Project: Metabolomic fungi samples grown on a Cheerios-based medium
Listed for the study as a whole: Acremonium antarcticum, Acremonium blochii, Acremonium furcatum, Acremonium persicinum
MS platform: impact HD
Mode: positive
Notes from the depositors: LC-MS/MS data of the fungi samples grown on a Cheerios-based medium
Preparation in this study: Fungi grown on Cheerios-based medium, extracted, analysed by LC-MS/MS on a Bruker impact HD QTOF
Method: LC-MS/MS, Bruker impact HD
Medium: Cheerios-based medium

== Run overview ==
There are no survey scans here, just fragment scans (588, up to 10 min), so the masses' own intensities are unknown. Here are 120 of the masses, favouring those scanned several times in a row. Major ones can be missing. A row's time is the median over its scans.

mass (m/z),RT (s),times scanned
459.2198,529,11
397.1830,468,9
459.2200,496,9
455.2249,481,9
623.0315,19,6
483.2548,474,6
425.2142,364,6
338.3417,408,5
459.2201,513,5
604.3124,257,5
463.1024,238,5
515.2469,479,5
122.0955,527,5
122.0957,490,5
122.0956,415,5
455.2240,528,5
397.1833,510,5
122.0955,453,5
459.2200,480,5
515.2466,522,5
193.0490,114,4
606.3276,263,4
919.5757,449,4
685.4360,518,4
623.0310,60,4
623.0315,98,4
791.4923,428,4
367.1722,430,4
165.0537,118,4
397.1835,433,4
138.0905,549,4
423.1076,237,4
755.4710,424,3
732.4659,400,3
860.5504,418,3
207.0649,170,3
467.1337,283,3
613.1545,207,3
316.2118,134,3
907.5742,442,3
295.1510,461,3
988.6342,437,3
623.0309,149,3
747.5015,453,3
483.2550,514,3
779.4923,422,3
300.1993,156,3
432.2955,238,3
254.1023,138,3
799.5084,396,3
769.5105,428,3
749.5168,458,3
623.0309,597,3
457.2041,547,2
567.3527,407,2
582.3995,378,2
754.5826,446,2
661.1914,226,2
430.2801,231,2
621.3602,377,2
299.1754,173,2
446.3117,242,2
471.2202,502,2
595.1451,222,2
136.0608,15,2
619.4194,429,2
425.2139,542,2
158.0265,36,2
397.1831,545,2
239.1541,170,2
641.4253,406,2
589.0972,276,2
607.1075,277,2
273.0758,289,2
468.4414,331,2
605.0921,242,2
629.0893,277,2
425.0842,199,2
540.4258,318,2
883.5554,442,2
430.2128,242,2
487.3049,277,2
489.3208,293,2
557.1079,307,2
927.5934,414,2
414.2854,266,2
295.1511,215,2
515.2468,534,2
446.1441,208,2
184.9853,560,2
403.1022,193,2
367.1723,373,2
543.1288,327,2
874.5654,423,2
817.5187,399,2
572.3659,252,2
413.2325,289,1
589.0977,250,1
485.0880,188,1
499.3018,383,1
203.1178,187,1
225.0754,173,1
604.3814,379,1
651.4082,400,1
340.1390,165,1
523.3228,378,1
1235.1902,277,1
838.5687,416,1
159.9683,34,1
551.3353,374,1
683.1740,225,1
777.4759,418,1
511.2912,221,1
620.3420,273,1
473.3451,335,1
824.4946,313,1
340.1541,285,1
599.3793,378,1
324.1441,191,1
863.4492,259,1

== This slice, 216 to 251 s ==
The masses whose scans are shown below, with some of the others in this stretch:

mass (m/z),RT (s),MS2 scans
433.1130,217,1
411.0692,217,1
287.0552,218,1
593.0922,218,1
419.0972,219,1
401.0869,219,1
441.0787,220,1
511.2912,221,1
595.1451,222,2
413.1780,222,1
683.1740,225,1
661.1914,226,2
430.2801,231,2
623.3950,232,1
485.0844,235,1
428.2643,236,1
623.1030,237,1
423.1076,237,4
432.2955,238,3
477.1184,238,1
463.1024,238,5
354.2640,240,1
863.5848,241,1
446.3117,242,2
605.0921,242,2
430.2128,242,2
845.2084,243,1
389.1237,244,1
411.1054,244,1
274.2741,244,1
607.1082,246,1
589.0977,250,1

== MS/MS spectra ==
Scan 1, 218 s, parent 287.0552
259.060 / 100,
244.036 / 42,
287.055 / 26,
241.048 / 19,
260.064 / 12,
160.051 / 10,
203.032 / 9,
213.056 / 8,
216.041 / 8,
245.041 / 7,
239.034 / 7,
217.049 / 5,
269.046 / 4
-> Composition C15H11O6+; not identified further.
Peak formulas, by exact mass:
- m/z 160.051 C10H8O2+•
- m/z 203.032 C11H7O4+ loss of C4H4O2
- m/z 217.049 C12H9O4+ loss of C3H2O2
- m/z 241.048 C14H9O4+ loss of CH2O2
- m/z 244.036 C13H8O5+•
- m/z 259.060 C14H11O5+ loss of CO
- m/z 287.055 C15H11O6+ precursor

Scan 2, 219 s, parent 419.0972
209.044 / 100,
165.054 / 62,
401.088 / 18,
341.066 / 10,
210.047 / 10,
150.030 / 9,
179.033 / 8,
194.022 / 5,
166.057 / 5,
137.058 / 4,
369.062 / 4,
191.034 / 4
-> Composition C20H19O10+; not identified further.
Peak formulas, by exact mass:
- m/z 165.054 C9H9O3+
- m/z 179.033 C9H7O4+
- m/z 191.034 C10H7O4+
- m/z 209.044 C10H9O5+
- m/z 341.066 C18H13O7+ loss of C2H6O3

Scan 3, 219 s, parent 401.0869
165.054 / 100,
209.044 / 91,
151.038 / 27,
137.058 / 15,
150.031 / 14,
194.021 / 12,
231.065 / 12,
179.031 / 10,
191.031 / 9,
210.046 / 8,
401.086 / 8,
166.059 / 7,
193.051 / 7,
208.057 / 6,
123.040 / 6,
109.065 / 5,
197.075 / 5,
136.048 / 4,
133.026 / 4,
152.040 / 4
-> C20H17O9+; most likely C20H16O9 as [M+H]+. No structure assigned.
Peak formulas, by exact mass:
- m/z 109.065 C7H9O+
- m/z 150.031 C8H6O3+•
- m/z 151.038 C8H7O3+
- m/z 165.054 C9H9O3+
- m/z 194.021 C9H6O5+•
- m/z 209.044 C10H9O5+
- m/z 231.065 C13H11O4+
- m/z 401.086 C20H17O9+ precursor
Possible structures for C20H16O9 [M+H]+ (probability):
- COC(=O)C1Oc2c(c(OC)cc3ccc(=O)oc23)OC1c1ccc(O)c(O)c1 (0.21)
- COC(=O)C1Oc2c(OC)cc3ccc(=O)oc3c2OC1c1ccc(O)c(O)c1 (in silico) (0.03)
- not listed (0.76)

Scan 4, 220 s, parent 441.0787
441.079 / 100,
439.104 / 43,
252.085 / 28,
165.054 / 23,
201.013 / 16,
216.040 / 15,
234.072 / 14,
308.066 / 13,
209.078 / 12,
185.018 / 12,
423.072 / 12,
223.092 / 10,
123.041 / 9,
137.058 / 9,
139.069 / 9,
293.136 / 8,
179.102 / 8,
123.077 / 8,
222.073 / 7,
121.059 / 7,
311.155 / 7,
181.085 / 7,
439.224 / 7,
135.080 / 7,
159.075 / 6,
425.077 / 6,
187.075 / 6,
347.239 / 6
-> Ion formula probably C20H18NaO10+. Another ion of the same compound would help confirm this.

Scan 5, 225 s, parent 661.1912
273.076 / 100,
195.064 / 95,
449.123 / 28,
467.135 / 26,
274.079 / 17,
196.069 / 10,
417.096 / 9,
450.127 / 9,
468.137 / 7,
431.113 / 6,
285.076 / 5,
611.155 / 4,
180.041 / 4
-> Ranked ion formulas (unconfirmed): C27H37N2O15S+, score 0.14.

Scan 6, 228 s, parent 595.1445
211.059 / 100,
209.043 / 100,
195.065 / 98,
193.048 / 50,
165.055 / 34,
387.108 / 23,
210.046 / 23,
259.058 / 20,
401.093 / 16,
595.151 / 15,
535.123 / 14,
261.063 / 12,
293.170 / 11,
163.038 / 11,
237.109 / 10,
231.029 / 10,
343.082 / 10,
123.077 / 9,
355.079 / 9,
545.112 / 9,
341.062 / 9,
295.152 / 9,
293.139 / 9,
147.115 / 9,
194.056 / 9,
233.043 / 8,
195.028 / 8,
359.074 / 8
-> Neutral losses: C2H4O2 to 535.123. Low-mass fragments fit 147.115 C11H15+.

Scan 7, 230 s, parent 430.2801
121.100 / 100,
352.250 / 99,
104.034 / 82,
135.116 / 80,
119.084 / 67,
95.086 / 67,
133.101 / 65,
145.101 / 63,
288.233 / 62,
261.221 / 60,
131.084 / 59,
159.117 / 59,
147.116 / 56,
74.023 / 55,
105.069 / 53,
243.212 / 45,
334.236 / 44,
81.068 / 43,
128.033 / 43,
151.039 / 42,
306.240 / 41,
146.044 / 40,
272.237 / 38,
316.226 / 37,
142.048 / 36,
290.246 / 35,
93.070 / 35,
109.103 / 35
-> C22H40NO7+; most likely C22H39NO7 as [M+H]+. No structure assigned.
Peak formulas, by exact mass:
- m/z 74.023 C2H4NO2+
- m/z 93.070 C7H9+
- m/z 95.086 C7H11+
- m/z 104.034 C3H6NO3+
- m/z 105.069 C8H9+
- m/z 119.084 C9H11+
- m/z 128.033 C5H6NO3+
- m/z 131.084 C10H11+
- m/z 133.101 C10H13+
- m/z 135.116 C10H15+
- m/z 145.101 C11H13+
- m/z 146.044 C5H8NO4+
- m/z 147.116 C11H15+
- m/z 159.117 C12H15+
- m/z 261.221 C18H29O+
- m/z 272.237 C19H30N+
- m/z 290.246 C19H32NO+
- m/z 306.240 C19H32NO2+
- m/z 316.226 C20H30NO2+
- m/z 334.236 C20H32NO3+

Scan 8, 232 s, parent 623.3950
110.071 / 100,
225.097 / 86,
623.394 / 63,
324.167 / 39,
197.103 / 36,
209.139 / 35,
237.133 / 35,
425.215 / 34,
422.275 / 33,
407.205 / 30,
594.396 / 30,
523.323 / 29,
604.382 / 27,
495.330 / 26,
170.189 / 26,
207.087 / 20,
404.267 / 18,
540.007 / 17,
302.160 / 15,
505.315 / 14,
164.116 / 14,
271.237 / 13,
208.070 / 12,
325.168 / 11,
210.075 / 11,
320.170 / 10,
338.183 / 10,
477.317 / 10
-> Low-mass fragments fit 170.189 C11H24N+, 110.071 C5H8N3+.

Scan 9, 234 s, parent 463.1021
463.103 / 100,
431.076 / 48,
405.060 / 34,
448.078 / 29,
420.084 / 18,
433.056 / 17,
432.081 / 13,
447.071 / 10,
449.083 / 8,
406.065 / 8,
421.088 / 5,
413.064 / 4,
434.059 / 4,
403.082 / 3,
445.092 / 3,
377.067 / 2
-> Formula only (level 4): C25H18O9, [M+H]+.
Peak formulas, by exact mass:
- m/z 405.060 C22H13O8+ loss of C3H6O
- m/z 413.064 C24H13O7+
- m/z 420.084 C23H16O8+•
- m/z 431.076 C24H15O8+ loss of CH4O
- m/z 433.056 C23H13O9+ loss of C2H6
- m/z 445.092 C25H17O8+ loss of H2O
- m/z 447.071 C24H15O9+ loss of CH4
- m/z 448.078 C24H16O9+•
- m/z 463.103 C25H19O9+ precursor

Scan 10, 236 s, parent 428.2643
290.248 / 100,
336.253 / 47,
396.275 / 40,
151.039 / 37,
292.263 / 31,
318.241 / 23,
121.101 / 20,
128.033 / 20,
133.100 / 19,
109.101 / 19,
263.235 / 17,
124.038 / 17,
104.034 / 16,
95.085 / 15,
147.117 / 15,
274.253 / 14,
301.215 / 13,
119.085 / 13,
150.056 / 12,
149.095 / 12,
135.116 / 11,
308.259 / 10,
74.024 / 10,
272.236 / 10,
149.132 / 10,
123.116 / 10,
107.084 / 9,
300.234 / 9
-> Ion formula probably C22H38NO7+.
Peak formulas, by exact mass:
- m/z 95.085 C7H11+
- m/z 109.101 C8H13+
- m/z 119.085 C9H11+
- m/z 121.101 C9H13+
- m/z 123.116 C9H15+
- m/z 133.100 C10H13+
- m/z 135.116 C10H15+
- m/z 149.095 C10H13O+
- m/z 149.132 C11H17+
- m/z 151.039 C8H7O3+
- m/z 263.235 C18H31O+
- m/z 272.236 C19H30N+
- m/z 290.248 C19H32NO+
- m/z 292.263 C19H34NO+
- m/z 301.215 C20H29O2+
- m/z 318.241 C20H32NO2+
- m/z 336.253 C20H34NO3+ loss of C2H4O4

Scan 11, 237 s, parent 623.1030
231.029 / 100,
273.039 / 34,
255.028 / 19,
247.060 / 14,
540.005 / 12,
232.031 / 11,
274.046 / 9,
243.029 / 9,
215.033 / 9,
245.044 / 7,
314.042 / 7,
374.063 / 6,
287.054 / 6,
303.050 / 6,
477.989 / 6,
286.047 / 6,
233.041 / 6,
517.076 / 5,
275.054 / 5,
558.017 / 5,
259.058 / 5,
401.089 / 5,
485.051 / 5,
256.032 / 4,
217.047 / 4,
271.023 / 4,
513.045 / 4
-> Ion formula probably C30H23O15+. Another ion of the same compound would help confirm this.
Peak formulas, by exact mass:
- m/z 215.033 C12H7O4+
- m/z 231.029 C12H7O5+
- m/z 243.029 C13H7O5+
- m/z 245.044 C13H9O5+
- m/z 247.060 C13H11O5+
- m/z 259.058 C14H11O5+
- m/z 273.039 C14H9O6+
- m/z 275.054 C14H11O6+
- m/z 287.054 C15H11O6+
- m/z 303.050 C15H11O7+
- m/z 517.076 C27H17O11+

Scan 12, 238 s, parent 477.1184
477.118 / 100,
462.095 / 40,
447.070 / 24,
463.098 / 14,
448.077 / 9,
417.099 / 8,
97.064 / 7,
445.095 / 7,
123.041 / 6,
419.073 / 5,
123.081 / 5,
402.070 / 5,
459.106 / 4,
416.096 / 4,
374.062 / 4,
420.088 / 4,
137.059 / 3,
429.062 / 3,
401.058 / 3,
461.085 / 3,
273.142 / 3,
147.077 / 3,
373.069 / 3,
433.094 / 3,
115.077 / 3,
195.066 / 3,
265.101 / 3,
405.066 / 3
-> Neutral losses: H2O to 459.106.

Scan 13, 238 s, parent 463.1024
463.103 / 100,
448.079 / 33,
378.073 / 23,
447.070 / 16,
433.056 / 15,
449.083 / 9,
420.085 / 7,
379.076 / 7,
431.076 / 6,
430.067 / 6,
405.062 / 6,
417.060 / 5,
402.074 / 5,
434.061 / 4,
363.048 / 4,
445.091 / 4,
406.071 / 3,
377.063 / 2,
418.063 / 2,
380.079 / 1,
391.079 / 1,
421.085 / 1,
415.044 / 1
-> Neutral losses: H2O to 445.091, CH4O to 431.076, C2H6O to 417.060. Ranked ion formulas (unconfirmed): C20H24NaO9S+, score 0.52. The first would be C20H24O9S as [M+Na]+. Assuming C20H24NaO9S+: fragments: 447.070 C19H20NaO9S+, 445.091 C20H22NaO8S+, 433.056 C18H18NaO9S+, 431.076 C19H20NaO8S+, 417.060 C18H18NaO8S+, 363.048 C15H16NaO7S+.

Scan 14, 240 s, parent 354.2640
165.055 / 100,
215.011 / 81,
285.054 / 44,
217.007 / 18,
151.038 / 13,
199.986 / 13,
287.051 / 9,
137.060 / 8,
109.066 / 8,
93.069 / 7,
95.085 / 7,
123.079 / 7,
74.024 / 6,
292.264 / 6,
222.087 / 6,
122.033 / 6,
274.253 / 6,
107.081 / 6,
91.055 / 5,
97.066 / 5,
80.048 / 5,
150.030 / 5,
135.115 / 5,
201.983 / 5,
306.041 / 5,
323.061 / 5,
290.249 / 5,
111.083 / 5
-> Ion formula probably C20H36NO4+. Much of the strong signal is not assigned to this ion.

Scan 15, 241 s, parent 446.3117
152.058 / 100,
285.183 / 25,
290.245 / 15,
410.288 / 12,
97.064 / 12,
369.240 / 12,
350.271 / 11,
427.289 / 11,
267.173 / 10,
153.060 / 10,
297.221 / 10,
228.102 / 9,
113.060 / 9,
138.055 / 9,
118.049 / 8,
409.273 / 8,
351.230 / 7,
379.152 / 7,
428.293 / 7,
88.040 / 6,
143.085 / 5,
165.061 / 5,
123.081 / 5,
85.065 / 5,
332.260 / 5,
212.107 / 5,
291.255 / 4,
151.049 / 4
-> Ion formula probably C23H44NO7+. A better scan would help confirm this. Much of the strong signal is not assigned to this ion.

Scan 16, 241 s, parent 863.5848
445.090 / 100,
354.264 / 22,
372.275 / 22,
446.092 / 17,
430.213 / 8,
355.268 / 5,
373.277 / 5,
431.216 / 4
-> Ion formula probably C44H83N2O14+. Another ion of the same compound would help confirm this.

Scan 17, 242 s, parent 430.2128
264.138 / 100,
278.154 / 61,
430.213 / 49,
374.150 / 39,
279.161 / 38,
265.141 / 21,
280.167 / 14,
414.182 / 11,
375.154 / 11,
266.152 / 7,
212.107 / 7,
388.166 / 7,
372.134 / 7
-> C26H28N3O3+; most likely C26H27N3O3 as [M+H]+. No structure assigned.
Peak formulas, by exact mass:
- m/z 212.107 C14H14NO+
- m/z 264.138 C18H18NO+
- m/z 266.152 C18H20NO+
- m/z 279.161 C19H21NO+•
- m/z 280.167 C19H22NO+
- m/z 372.134 C22H18N3O3+ loss of C4H10
- m/z 430.213 C26H28N3O3+ precursor

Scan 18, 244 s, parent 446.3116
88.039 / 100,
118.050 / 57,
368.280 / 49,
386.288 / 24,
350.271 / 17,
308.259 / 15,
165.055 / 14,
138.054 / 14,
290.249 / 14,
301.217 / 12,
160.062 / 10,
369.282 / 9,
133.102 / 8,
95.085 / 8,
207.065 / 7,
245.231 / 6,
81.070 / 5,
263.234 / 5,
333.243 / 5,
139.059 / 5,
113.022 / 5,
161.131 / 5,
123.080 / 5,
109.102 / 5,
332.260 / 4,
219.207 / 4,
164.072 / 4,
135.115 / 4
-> Ion formula probably C23H44NO7+.
Peak formulas, by exact mass:
- m/z 81.070 C6H9+
- m/z 88.039 C3H6NO2+
- m/z 95.085 C7H11+
- m/z 109.102 C8H13+
- m/z 113.022 C5H5O3+
- m/z 118.050 C4H8NO3+
- m/z 123.080 C8H11O+
- m/z 138.054 C7H8NO2+
- m/z 161.131 C12H17+
- m/z 207.065 C11H11O4+
- m/z 263.234 C18H31O+
- m/z 368.280 C21H38NO4+ loss of C2H6O3
- m/z 386.288 C21H40NO5+ loss of C2H4O2

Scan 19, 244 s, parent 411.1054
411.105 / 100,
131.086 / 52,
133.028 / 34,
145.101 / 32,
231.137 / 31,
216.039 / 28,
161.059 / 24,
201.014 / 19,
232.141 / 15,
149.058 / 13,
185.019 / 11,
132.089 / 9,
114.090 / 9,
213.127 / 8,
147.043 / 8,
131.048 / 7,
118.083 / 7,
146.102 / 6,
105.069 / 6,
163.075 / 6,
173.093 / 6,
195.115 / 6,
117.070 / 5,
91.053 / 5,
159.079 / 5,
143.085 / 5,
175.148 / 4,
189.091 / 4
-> Ion formula probably C20H20NaO8+.
Peak formulas, by exact mass:
- m/z 91.053 C7H7+
- m/z 105.069 C8H9+
- m/z 117.070 C9H9+
- m/z 131.048 C9H7O+
- m/z 131.086 C10H11+
- m/z 133.028 C8H5O2+
- m/z 143.085 C11H11+
- m/z 145.101 C11H13+
- m/z 147.043 C9H7O2+
- m/z 149.058 C9H9O2+
- m/z 159.079 C11H11O+
- m/z 161.059 C10H9O2+
- m/z 163.075 C10H11O2+
- m/z 173.093 C10H14NaO+
- m/z 189.091 C12H13O2+
- m/z 195.115 C15H15+
- m/z 201.014 C9H6NaO4+
- m/z 213.127 C15H17O+
- m/z 216.039 C10H9NaO4+•
- m/z 411.105 C20H20NaO8+ precursor

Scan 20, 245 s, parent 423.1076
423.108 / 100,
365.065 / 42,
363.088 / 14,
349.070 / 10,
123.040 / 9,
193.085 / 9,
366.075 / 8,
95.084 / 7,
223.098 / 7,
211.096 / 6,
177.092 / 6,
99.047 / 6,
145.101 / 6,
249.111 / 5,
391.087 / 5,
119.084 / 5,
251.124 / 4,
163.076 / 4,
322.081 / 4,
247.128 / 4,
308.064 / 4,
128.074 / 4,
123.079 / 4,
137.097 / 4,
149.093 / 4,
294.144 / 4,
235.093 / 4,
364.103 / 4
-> Low-mass fragments fit 145.101 C11H13+.

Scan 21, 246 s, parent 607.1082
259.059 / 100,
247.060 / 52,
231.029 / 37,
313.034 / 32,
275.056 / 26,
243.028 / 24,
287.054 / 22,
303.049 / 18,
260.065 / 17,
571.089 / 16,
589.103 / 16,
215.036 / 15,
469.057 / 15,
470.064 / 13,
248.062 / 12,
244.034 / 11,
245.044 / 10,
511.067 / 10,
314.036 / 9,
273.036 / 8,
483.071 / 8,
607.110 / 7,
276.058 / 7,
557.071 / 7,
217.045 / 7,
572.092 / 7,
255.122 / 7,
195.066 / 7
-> Tentatively Xanthoepocin 130120, COC12OC1(C13OC1(OC)C(=O)c1cc4cc(C)oc(=O)c4c(O)c1C3O)C(O)c1c(cc3cc(C)oc(=O)c3c1O)C2=O or a related isomer (C30H22O14, [M+H]+).
Peak formulas, by exact mass:
- m/z 231.029 C12H7O5+
- m/z 243.028 C13H7O5+
- m/z 245.044 C13H9O5+
- m/z 259.059 C14H11O5+
- m/z 287.054 C15H11O6+
- m/z 303.049 C15H11O7+
- m/z 313.034 C16H9O7+
- m/z 469.057 C19H17O14+
- m/z 483.071 C27H15O9+
- m/z 557.071 C29H17O12+
- m/z 607.110 C30H23O14+ precursor

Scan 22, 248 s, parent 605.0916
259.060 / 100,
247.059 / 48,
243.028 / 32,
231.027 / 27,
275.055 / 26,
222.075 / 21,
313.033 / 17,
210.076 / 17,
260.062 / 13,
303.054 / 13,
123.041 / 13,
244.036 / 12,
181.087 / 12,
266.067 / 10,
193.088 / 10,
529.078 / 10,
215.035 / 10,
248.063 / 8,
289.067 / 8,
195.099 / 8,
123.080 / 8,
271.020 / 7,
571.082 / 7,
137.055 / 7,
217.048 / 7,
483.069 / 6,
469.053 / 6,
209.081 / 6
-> Ion formula probably C30H21O14+. A better scan would help confirm this.
Peak formulas, by exact mass:
- m/z 217.048 C12H9O4+
- m/z 231.027 C12H7O5+
- m/z 243.028 C13H7O5+
- m/z 244.036 C13H8O5+•
- m/z 247.059 C13H11O5+
- m/z 259.060 C14H11O5+
- m/z 313.033 C16H9O7+
- m/z 483.069 C27H15O9+

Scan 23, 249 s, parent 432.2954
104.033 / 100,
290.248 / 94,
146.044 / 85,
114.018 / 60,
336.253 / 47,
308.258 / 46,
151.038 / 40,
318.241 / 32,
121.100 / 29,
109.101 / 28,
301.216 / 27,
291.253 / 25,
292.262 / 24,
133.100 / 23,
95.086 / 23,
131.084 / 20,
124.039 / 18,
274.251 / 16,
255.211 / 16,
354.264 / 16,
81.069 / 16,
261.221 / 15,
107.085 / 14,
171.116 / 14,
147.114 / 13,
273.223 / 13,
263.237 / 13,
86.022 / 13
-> C22H42NO7+; most likely C22H41NO7 as [M+H]+. No structure assigned.
Peak formulas, by exact mass:
- m/z 81.069 C6H9+
- m/z 95.086 C7H11+
- m/z 104.033 C3H6NO3+
- m/z 107.085 C8H11+
- m/z 109.101 C8H13+
- m/z 114.018 C4H4NO3+
- m/z 121.100 C9H13+
- m/z 124.039 C6H6NO2+
- m/z 131.084 C10H11+
- m/z 146.044 C5H8NO4+
- m/z 151.038 C8H7O3+
- m/z 171.116 C13H15+
- m/z 255.211 C19H27+
- m/z 263.237 C18H31O+
- m/z 274.251 C19H32N+
- m/z 290.248 C19H32NO+
- m/z 292.262 C19H34NO+
- m/z 301.216 C20H29O2+
- m/z 308.258 C19H34NO2+
- m/z 318.241 C20H32NO2+
- m/z 336.253 C20H34NO3+
- m/z 354.264 C20H36NO4+ loss of C2H6O3

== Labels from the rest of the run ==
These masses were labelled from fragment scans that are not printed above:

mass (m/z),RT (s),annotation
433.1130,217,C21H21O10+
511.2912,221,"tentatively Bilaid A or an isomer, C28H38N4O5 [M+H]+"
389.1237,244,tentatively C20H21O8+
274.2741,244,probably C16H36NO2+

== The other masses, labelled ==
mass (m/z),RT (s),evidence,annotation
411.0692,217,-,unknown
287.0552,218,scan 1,C15H11O6+
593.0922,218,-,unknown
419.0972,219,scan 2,C20H19O10+
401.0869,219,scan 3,probably C20H16O9 [M+H]+
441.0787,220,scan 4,tentatively C20H18NaO10+
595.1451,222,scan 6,unknown
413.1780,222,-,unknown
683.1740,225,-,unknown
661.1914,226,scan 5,unknown
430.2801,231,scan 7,probably C22H39NO7 [M+H]+
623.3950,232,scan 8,unknown
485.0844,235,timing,probably [M+Na]+ of the molecule that gives 463.1024 (C25H18O9)
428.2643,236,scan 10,tentatively C22H38NO7+
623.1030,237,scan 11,tentatively C30H23O15+
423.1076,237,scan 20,unknown
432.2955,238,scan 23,probably C22H41NO7 [M+H]+
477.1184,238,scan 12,unknown
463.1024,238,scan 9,probably C25H18O9 [M+H]+
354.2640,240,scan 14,tentatively C20H36NO4+ (the spectrum may be mixed)
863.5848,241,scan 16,tentatively C44H83N2O14+
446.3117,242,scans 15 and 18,tentatively C23H44NO7+ (the spectrum may be mixed)
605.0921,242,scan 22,tentatively C30H21O14+
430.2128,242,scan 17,probably C26H27N3O3 [M+H]+
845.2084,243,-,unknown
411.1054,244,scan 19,tentatively C20H20NaO8+
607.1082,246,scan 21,"tentatively Xanthoepocin 130120 or an isomer, C30H22O14 [M+H]+"
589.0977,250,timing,probably [M+H-H2O]+ of the molecule that gives 607.1082 (tentatively Xanthoepocin 130120 or an isomer)

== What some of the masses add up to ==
- At 238 s, 2 masses probably come from one molecule, C25H18O9: 463.1024 [M+H]+ and 485.0844 [M+Na]+.
- At 246 s, 2 masses probably come from one molecule, tentatively Xanthoepocin 130120 or an isomer (C30H22O14): 607.1082 [M+H]+ and 589.0977 [M+H-H2O]+.